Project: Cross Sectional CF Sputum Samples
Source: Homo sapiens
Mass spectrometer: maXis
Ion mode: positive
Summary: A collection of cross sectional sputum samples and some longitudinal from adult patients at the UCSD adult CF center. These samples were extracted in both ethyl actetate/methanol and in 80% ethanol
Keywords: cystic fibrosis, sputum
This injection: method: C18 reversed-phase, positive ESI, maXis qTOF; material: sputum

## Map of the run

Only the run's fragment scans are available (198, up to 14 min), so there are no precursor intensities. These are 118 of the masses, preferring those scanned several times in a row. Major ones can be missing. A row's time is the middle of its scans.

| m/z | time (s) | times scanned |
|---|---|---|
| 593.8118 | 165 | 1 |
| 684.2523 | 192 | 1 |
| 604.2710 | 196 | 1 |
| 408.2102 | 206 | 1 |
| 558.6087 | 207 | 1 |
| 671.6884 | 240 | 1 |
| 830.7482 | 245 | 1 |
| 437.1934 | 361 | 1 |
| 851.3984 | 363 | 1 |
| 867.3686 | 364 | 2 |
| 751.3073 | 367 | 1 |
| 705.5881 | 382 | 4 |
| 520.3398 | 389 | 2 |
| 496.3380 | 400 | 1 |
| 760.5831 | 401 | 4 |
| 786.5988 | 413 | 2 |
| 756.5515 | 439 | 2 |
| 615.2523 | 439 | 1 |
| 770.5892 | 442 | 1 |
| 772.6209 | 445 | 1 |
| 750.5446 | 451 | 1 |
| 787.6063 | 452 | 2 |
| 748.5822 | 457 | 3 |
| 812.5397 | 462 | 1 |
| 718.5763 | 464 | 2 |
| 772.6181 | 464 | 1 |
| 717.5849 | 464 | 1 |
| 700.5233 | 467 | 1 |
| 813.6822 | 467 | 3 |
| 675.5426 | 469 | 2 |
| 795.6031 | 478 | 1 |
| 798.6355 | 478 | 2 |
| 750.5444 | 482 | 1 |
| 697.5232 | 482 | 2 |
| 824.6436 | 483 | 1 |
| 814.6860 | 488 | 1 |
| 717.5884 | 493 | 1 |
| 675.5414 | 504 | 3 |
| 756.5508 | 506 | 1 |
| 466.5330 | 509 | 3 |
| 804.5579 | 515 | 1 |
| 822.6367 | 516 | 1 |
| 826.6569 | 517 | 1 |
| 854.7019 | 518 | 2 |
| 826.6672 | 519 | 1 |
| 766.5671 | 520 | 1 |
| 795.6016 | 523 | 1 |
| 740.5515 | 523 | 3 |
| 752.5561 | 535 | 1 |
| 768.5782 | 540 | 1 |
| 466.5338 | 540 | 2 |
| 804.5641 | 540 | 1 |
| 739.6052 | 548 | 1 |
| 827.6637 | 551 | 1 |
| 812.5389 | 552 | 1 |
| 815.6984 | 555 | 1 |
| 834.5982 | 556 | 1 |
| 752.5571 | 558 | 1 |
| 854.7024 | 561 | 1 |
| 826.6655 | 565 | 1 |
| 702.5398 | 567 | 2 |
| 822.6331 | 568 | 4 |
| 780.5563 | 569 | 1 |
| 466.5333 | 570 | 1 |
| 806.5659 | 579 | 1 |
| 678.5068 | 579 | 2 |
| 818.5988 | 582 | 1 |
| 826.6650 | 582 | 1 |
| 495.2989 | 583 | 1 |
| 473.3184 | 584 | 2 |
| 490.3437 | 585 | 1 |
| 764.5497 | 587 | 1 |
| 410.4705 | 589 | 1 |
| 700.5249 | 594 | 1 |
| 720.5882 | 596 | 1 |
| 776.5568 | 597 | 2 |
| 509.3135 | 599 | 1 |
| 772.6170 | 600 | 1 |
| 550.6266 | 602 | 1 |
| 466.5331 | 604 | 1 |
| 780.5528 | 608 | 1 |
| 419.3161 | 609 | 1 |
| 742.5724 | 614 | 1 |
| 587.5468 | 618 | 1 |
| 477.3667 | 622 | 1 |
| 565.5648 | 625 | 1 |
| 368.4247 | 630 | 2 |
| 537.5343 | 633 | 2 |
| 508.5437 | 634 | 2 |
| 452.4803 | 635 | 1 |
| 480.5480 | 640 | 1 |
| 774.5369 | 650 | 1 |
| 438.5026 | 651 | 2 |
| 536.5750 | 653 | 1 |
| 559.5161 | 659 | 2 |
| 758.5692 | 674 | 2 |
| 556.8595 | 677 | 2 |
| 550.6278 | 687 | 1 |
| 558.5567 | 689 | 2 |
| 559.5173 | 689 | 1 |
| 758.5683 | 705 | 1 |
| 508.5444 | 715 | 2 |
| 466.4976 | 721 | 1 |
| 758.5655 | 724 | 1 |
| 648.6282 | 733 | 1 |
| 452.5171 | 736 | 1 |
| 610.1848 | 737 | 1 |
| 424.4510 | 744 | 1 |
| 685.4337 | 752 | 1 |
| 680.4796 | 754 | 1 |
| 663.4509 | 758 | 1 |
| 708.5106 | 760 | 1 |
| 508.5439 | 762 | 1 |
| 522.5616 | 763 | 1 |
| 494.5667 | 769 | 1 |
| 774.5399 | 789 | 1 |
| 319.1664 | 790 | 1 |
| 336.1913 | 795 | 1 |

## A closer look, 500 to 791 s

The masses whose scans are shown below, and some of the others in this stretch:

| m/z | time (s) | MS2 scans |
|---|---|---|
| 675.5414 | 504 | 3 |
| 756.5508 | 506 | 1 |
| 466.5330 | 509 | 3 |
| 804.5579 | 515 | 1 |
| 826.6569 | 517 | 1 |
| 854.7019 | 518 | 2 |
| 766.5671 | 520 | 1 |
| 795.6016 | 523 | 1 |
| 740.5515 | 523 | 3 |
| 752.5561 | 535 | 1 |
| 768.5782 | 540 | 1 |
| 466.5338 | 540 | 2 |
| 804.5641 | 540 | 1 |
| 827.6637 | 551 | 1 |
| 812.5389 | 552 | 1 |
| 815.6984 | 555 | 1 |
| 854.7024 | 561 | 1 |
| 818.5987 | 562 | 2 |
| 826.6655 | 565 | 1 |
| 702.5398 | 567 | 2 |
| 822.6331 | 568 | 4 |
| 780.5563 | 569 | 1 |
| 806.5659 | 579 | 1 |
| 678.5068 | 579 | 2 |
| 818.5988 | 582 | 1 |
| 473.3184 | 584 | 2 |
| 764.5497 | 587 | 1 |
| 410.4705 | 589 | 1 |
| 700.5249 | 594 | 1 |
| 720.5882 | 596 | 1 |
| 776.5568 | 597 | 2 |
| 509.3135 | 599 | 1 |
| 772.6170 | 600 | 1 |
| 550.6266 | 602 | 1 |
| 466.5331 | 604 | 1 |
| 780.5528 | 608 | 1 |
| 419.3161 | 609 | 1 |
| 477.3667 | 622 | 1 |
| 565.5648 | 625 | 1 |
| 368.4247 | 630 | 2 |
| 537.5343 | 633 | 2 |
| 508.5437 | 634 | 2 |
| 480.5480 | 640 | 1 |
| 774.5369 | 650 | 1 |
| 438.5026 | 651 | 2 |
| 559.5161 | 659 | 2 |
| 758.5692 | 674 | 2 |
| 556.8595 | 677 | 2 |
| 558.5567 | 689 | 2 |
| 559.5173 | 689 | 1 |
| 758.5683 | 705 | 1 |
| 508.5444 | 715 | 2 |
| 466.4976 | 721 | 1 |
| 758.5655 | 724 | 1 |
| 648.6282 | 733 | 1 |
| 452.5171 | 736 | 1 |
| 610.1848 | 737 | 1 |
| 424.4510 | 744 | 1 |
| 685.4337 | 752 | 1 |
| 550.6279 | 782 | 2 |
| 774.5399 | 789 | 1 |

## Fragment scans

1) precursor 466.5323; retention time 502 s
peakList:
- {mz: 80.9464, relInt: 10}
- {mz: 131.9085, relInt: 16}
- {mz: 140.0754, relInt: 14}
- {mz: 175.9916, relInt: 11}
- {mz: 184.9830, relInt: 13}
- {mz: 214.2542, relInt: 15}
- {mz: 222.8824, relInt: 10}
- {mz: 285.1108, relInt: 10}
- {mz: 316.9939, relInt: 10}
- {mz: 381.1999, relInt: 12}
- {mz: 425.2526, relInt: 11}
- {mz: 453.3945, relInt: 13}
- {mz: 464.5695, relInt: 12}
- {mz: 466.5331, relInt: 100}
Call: Tentative composition C32H68N+. This scan alone may not settle the call.

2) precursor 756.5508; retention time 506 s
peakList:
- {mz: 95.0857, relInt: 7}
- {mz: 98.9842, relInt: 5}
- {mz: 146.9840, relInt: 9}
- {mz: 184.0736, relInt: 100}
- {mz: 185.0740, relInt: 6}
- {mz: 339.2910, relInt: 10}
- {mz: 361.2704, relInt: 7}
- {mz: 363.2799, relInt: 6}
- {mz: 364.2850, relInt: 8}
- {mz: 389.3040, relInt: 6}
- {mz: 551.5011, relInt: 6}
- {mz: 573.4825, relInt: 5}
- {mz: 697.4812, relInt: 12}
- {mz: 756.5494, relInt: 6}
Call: Probably PC 34:3, C42H78NO8P, as [M+H]+. (p = 0.74).
Peak formulas, by exact mass: m/z 95.0857 C7H11+; m/z 98.9842 H4O4P+; m/z 146.9840 C4H4O4P+; m/z 339.2910 C21H39O3+; m/z 364.2850 C22H38NO3+; m/z 389.3040 C25H41O3+; m/z 551.5011 C35H67O4+; m/z 697.4812 C39H70O8P+ (loss of C3H9N); m/z 756.5494 precursor

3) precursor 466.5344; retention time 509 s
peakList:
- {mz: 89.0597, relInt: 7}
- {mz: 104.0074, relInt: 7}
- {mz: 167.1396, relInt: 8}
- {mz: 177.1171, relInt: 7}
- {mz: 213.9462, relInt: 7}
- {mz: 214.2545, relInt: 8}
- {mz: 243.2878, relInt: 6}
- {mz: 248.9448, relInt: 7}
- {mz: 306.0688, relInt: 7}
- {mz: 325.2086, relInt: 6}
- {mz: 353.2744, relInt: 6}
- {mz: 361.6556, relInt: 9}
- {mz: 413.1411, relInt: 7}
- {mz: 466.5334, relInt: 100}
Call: Tentative composition C32H68N+. This scan alone may not settle the call.

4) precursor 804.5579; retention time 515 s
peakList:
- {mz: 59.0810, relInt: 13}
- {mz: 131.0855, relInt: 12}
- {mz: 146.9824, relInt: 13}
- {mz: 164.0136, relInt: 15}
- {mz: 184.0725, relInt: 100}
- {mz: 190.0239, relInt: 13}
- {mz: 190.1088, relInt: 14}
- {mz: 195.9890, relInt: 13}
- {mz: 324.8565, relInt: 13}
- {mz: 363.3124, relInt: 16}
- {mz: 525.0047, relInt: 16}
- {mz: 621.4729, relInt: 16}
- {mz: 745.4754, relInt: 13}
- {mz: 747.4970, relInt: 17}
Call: Tentative composition C46H79NO8P+. This scan alone may not settle the call.

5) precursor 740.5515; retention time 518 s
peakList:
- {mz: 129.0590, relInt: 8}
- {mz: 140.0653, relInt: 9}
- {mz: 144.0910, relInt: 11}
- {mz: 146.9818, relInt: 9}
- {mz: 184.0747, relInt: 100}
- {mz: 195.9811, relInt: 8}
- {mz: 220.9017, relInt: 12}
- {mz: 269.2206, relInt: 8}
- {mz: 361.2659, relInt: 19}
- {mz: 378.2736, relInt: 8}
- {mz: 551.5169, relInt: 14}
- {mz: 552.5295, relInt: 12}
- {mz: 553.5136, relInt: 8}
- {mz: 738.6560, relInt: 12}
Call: Tentative composition C40H80NNaO7P+. Another ion of the same compound would help confirm this. (p = 0.67).
Peak formulas, by exact mass: m/z 146.9818 C2H5NaO4P+

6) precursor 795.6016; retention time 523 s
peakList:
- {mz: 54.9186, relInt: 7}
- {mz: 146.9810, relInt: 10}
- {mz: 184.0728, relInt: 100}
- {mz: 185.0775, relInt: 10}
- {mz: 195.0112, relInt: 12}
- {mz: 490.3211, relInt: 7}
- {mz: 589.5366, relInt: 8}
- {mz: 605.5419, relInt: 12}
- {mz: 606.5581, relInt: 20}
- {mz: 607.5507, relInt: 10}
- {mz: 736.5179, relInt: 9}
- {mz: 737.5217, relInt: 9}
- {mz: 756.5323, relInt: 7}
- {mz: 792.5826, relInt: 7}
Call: A weak lead: SM 40:5;O3, C45H83N2O7P, [M+H]+. (p = 0.64).
Peak formulas, by exact mass: m/z 607.5507 C34H76N2O4P+ (loss of C11H8O3); m/z 737.5217 C41H74N2O7P+ (loss of C4H10)

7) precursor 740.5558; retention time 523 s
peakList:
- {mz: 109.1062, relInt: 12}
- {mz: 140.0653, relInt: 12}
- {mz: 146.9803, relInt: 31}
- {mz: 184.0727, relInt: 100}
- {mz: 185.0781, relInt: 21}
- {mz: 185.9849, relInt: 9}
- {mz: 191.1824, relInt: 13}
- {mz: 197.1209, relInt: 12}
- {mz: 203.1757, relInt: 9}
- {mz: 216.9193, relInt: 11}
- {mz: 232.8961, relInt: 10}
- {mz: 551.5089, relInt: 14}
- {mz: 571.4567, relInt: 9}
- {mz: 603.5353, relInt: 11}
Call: Probably PC O-34:4, C42H78NO7P, as [M+H]+. (p = 0.74).
Peak formulas, by exact mass: m/z 197.1209 C14H15N+•; m/z 551.5089 C38H65NO+•; m/z 603.5353 C39H71O4+ (loss of C3H8NO3P)

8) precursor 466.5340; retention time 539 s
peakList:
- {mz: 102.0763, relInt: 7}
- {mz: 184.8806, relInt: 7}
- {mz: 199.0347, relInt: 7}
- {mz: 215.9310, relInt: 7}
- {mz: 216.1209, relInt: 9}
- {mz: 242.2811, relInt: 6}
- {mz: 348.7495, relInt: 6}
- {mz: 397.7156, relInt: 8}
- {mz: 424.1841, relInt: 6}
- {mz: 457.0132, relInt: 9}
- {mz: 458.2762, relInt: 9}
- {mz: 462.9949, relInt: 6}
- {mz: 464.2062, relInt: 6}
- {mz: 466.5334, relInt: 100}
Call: Tentative composition C32H68N+. This scan alone may not settle the call.

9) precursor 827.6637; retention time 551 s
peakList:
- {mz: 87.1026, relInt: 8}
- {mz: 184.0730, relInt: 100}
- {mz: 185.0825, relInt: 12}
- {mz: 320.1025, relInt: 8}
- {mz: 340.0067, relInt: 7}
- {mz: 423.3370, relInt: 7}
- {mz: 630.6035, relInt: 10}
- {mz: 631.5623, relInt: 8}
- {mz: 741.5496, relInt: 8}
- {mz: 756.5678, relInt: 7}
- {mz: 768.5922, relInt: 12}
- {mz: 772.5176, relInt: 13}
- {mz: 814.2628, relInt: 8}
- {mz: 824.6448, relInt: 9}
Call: C47H92N2O7P+; most likely C47H88NO7P as [M+NH4]+. No structure assigned. (p = 0.74).
Peak formulas, by exact mass: m/z 741.5496 C41H78N2O7P+ (loss of C6H14); m/z 768.5922 C44H83NO7P+ (loss of C3H9N)

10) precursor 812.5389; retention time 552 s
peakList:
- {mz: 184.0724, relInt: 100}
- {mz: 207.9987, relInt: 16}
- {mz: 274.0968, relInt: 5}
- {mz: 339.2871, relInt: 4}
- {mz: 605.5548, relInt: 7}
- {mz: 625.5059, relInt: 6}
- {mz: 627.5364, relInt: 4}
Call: A weak lead: PC 36:5;O2, C44H78NO10P, [M+H]+. (p = 0.57).
Peak formulas, by exact mass: m/z 339.2871 C21H39O3+; m/z 625.5059 C37H69O7+ (loss of C7H10NO3P); m/z 627.5364 C41H71O4+ (loss of C3H8NO6P)

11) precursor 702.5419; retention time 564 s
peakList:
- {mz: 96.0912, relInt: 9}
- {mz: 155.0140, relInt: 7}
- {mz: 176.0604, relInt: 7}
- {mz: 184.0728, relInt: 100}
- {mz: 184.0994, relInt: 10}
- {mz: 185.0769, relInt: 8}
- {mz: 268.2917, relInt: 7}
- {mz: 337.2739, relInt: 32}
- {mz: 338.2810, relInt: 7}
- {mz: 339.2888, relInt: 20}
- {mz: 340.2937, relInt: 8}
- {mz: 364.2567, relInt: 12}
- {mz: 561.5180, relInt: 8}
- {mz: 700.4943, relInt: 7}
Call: Tentative composition C39H77NO7P+. (p = 0.77). Likely class: Glycerophospholipids.
Peak formulas, by exact mass: m/z 337.2739 C21H37O3+; m/z 338.2810 C17H41NO3P+; m/z 339.2888 C21H39O3+

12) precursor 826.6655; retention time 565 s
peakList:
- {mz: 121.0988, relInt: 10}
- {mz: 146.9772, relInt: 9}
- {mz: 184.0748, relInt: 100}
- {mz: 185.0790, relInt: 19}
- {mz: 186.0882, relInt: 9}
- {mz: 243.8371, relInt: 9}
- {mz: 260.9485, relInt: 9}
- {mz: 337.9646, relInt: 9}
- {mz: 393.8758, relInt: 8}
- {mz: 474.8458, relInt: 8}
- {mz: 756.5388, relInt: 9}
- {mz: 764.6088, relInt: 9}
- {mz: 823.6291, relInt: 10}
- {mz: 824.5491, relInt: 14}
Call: Tentative composition C48H93NO7P+. This scan alone may not settle the call. (p = 0.70).
Peak formulas, by exact mass: m/z 186.0882 C5H17NO4P+

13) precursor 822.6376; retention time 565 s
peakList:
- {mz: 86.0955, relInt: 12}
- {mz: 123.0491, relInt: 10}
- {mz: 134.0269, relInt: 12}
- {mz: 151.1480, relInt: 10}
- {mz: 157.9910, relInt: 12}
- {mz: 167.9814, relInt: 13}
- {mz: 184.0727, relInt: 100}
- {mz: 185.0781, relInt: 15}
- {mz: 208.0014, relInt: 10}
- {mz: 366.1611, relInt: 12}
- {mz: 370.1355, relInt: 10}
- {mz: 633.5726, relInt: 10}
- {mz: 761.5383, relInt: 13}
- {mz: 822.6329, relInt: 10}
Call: Probably PC O-40:5, C48H88NO7P, as [M+H]+. (p = 0.85).
Peak formulas, by exact mass: m/z 86.0955 C5H12N+; m/z 151.1480 C11H19+; m/z 822.6329 precursor

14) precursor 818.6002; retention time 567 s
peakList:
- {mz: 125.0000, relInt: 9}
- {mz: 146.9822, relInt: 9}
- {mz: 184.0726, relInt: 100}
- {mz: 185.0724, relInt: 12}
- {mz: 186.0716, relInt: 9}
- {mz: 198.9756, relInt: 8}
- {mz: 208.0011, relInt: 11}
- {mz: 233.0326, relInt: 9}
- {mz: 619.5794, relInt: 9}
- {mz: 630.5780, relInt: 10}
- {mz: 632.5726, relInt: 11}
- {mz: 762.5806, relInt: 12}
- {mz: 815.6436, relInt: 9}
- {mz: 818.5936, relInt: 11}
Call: A weak lead: PC O-40:7, C48H84NO7P, [M+H]+. This scan alone may not settle the call. (p = 0.66).
Peak formulas, by exact mass: m/z 125.0000 C2H6O4P+; m/z 208.0011 C5H7NO6P+; m/z 762.5806 C45H81NO6P+ (loss of C3H4O)

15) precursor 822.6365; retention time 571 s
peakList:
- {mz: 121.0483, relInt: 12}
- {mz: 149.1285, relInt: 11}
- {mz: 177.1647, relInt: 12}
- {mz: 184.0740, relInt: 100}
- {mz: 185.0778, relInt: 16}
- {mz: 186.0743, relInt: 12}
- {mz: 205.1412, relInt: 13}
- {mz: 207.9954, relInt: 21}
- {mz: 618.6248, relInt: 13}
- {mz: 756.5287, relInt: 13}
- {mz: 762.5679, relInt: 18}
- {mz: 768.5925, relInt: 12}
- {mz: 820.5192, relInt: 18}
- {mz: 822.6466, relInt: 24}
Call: A weak lead: PC O-40:5, C48H88NO7P, [M+H]+. (p = 0.57).
Peak formulas, by exact mass: m/z 177.1647 C13H21+; m/z 768.5925 C44H83NO7P+ (loss of C4H6); m/z 822.6466 precursor

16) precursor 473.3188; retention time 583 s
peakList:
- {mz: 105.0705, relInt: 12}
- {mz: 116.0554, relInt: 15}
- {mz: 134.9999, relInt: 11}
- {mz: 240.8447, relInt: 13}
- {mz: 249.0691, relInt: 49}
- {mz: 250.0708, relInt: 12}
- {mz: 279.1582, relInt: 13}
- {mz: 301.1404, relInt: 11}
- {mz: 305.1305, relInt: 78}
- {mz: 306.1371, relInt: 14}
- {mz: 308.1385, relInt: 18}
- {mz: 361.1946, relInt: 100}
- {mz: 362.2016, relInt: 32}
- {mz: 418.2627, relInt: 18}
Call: C29H46O3P+; most likely C29H45O3P as [M+H]+. No structure assigned. (p = 0.88). Likely class: Benzene and substituted derivatives. This scan alone may not settle the call.
Peak formulas, by exact mass: m/z 105.0705 C8H9+; m/z 305.1305 C17H22O3P+ (loss of C12H24); m/z 306.1371 C17H23O3P+•; m/z 361.1946 C21H30O3P+ (loss of C8H16); m/z 362.2016 C21H31O3P+•; m/z 418.2627 C25H39O3P+•
Structure candidates for C29H45O3P [M+H]+, most likely first: CC(C)(C)c1ccc(OP(C)(=O)Oc2ccc(C(C)(C)C)cc2C(C)(C)C)c(C(C)(C)C)c1 (0.22); bis(2,4-ditert-butylphenyl) methyl phosphite, COP(Oc1ccc(C(C)(C)C)cc1C(C)(C)C)Oc1ccc(C(C)(C)C)cc1C(C)(C)C (0.12); Cc1cc(C(C)(C)C)c(OP(O)Oc2ccc(C(C)(C)C)cc2C(C)(C)C)c(C(C)(C)C)c1 (0.10); none of these (0.56)

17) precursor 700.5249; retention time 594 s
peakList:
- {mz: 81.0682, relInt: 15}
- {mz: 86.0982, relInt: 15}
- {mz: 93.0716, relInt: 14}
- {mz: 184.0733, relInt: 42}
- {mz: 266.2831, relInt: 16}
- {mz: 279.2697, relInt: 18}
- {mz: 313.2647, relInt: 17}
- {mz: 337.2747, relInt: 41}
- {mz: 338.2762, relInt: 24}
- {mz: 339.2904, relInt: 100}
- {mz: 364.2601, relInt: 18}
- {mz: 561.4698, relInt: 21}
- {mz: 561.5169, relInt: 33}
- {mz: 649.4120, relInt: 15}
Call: Tentative composition C39H75NO7P+.

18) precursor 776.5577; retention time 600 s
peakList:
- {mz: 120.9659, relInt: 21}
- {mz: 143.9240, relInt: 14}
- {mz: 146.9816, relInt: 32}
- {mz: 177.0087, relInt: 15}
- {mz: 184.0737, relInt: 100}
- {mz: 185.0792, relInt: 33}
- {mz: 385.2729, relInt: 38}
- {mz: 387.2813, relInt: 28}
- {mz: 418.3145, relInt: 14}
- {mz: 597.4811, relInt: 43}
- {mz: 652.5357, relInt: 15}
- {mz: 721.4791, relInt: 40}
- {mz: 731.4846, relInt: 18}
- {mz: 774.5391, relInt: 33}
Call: Tentative composition C45H79NO7P+.

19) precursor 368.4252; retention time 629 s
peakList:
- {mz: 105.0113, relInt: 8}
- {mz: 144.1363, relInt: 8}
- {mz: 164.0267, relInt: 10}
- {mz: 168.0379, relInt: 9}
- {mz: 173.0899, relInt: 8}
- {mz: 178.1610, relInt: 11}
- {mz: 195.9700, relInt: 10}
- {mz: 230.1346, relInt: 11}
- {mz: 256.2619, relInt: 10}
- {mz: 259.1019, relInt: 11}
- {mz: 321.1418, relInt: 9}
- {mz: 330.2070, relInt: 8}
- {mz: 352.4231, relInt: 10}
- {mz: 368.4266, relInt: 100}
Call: Tentative composition C25H54N+.

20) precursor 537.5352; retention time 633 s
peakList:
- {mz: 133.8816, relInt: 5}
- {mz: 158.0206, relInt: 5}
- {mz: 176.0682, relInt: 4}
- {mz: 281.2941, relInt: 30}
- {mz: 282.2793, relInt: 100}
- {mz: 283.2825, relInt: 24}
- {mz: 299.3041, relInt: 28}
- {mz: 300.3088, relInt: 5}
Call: Tentative composition C34H69N2O2+. This scan alone may not settle the call. (p = 0.80).
Peak formulas, by exact mass: m/z 281.2941 C18H37N2+; m/z 282.2793 C18H36NO+; m/z 299.3041 C18H39N2O+
Structure candidates for C34H68N2O2 [M+H]+, most likely first: N-[2-(hexadecanoylamino)ethyl]hexadecanamide, CCCCCCCCCCCCCCCC(=O)NCCNC(=O)CCCCCCCCCCCCCCC (0.21); 2-hexyl-N-[2-(2-hexyldecanoylamino)ethyl]decanamide, CCCCCCCCC(CCCCCC)C(=O)NCCNC(=O)C(CCCCCC)CCCCCCCC (0.03); none of these (0.76)

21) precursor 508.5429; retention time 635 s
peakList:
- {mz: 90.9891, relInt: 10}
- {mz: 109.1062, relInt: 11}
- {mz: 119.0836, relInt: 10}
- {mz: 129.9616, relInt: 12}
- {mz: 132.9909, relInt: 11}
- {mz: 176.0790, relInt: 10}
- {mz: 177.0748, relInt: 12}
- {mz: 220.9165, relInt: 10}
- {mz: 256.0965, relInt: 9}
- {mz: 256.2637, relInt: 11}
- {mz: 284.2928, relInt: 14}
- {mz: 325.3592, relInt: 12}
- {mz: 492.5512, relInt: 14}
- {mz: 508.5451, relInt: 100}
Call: Tentative composition C34H70NO+.

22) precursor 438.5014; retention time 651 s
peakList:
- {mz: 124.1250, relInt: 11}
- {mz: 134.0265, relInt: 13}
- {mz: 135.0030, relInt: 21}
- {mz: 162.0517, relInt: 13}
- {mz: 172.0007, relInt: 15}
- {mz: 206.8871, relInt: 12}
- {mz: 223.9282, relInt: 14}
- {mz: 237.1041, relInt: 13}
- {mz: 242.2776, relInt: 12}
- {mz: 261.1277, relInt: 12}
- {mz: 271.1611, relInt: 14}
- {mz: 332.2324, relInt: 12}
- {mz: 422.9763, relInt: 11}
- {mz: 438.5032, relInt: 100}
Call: Tentative composition C30H64N+. This scan alone may not settle the call. Some main peaks are unassigned, so the spectrum may be mixed.

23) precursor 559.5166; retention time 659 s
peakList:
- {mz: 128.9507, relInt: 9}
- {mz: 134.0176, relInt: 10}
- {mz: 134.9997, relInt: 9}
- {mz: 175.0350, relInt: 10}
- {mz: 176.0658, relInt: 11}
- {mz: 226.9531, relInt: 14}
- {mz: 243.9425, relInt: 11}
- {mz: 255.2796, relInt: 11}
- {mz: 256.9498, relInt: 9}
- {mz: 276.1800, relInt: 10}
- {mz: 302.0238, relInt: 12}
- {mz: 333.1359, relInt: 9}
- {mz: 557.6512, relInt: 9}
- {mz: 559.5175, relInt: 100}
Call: Tentative composition C34H68N2NaO2+. Another ion of the same compound would help confirm this.

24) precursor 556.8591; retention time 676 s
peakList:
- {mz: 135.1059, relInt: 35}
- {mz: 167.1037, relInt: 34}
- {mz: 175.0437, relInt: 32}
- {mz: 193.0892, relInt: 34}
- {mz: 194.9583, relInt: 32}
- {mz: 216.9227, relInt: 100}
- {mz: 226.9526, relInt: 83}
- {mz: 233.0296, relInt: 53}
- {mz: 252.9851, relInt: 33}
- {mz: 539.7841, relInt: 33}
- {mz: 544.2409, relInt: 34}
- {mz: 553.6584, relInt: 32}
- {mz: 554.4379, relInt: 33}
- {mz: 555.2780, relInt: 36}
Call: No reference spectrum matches. Formula candidates: C10H13BrCl2KN2O13+ 0.63. If right, neutral C10H13BrCl2N2O13, [M+K]+. If C10H13BrCl2KN2O13+: fragments: 233.0296 C8H9O8+, 226.9526 C7H6Cl2KN2+.

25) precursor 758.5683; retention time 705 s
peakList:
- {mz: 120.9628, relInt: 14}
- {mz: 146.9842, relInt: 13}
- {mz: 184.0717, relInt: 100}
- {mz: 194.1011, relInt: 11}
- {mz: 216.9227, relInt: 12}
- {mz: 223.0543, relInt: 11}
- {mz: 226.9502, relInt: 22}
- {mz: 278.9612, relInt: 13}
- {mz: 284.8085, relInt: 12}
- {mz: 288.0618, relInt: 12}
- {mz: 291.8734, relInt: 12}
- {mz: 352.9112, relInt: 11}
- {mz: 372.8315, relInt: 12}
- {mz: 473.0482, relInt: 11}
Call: Probably PC 34:2, C42H80NO8P, as [M+H]+.

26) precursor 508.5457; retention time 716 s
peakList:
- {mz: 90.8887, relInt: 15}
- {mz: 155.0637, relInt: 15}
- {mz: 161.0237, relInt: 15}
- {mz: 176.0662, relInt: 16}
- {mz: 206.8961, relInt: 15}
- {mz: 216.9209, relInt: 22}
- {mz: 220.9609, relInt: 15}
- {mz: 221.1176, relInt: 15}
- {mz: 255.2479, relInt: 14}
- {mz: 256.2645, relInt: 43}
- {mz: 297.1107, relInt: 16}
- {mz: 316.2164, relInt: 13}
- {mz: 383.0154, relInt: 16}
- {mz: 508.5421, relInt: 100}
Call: Tentative composition C34H70NO+. This scan alone may not settle the call. Some main peaks are unassigned, so the spectrum may be mixed.

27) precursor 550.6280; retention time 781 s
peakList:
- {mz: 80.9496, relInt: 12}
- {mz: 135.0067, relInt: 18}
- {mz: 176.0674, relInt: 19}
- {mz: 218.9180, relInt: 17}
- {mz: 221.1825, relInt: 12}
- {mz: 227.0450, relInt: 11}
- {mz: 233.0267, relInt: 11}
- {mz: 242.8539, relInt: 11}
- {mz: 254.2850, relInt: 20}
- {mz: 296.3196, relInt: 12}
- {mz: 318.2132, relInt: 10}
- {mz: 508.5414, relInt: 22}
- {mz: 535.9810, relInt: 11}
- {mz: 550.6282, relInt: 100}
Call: Tentative composition C38H80N+. Some main peaks are unassigned, so the spectrum may be mixed.

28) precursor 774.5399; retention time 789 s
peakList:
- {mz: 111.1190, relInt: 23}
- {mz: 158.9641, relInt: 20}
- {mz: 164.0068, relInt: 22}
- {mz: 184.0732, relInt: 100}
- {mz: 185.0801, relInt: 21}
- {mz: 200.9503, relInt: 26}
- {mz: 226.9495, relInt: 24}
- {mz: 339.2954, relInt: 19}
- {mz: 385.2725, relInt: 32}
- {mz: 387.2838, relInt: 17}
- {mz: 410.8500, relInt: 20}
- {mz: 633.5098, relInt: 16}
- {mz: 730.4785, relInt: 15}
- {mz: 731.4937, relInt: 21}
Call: Tentative composition C43H78NNaO7P+. Another ion of the same compound would help confirm this.

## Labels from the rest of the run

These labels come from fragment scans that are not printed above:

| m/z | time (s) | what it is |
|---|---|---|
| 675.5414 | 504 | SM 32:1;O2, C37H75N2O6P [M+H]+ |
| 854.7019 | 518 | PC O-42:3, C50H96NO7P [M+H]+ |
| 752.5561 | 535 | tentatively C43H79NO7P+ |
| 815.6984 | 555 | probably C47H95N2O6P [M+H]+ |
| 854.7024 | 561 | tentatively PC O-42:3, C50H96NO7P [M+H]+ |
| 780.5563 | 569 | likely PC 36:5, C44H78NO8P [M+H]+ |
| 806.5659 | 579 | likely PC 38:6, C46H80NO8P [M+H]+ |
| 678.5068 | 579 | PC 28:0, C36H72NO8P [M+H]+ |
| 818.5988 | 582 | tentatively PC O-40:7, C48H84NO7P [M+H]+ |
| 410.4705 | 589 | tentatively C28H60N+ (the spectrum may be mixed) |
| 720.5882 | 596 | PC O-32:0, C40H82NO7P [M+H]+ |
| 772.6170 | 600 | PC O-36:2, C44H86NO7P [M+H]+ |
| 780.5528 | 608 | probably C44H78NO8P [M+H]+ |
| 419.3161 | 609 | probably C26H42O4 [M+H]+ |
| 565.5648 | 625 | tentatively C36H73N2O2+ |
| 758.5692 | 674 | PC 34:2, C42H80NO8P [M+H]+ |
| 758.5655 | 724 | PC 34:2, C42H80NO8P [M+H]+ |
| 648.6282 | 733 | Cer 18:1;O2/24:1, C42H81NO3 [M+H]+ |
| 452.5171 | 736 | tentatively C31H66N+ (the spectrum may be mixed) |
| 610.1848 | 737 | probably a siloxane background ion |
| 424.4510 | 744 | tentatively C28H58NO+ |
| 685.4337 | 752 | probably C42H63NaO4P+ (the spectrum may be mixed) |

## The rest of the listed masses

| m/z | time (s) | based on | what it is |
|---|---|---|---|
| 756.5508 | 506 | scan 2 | likely PC 34:3, C42H78NO8P [M+H]+ |
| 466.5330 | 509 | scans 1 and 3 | tentatively C32H68N+ |
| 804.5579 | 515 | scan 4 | tentatively C46H79NO8P+ |
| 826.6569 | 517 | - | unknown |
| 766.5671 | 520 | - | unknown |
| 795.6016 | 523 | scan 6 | tentatively SM 40:5;O3, C45H83N2O7P [M+H]+ |
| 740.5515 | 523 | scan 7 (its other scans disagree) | likely PC O-34:4, C42H78NO7P [M+H]+ |
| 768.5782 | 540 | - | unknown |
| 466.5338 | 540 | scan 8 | tentatively C32H68N+ |
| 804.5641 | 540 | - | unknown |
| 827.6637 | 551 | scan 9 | probably C47H88NO7P [M+NH4]+ |
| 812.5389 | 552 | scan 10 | tentatively PC 36:5;O2, C44H78NO10P [M+H]+ |
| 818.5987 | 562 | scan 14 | tentatively PC O-40:7, C48H84NO7P [M+H]+ |
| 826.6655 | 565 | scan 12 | tentatively C48H93NO7P+ |
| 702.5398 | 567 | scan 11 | tentatively C39H77NO7P+ |
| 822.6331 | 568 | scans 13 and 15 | likely PC O-40:5, C48H88NO7P [M+H]+ |
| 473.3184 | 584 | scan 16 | probably C29H45O3P [M+H]+ |
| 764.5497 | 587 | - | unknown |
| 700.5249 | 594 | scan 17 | tentatively C39H75NO7P+ |
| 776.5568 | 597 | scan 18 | tentatively C45H79NO7P+ |
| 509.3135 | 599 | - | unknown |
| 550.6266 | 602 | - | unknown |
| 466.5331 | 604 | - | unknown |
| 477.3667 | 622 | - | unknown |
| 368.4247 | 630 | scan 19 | tentatively C25H54N+ |
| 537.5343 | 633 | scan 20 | tentatively C34H69N2O2+ |
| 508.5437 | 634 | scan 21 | tentatively C34H70NO+ |
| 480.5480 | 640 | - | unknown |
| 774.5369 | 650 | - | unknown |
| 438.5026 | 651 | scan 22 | tentatively C30H64N+ (the spectrum may be mixed) |
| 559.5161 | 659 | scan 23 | tentatively C34H68N2NaO2+ |
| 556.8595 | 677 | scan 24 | unknown |
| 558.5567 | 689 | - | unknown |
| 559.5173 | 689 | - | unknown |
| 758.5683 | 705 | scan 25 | likely PC 34:2, C42H80NO8P [M+H]+ |
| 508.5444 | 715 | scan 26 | tentatively C34H70NO+ (the spectrum may be mixed) |
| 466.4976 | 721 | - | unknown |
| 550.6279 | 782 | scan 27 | tentatively C38H80N+ (the spectrum may be mixed) |
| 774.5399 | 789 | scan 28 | tentatively C43H78NNaO7P+ |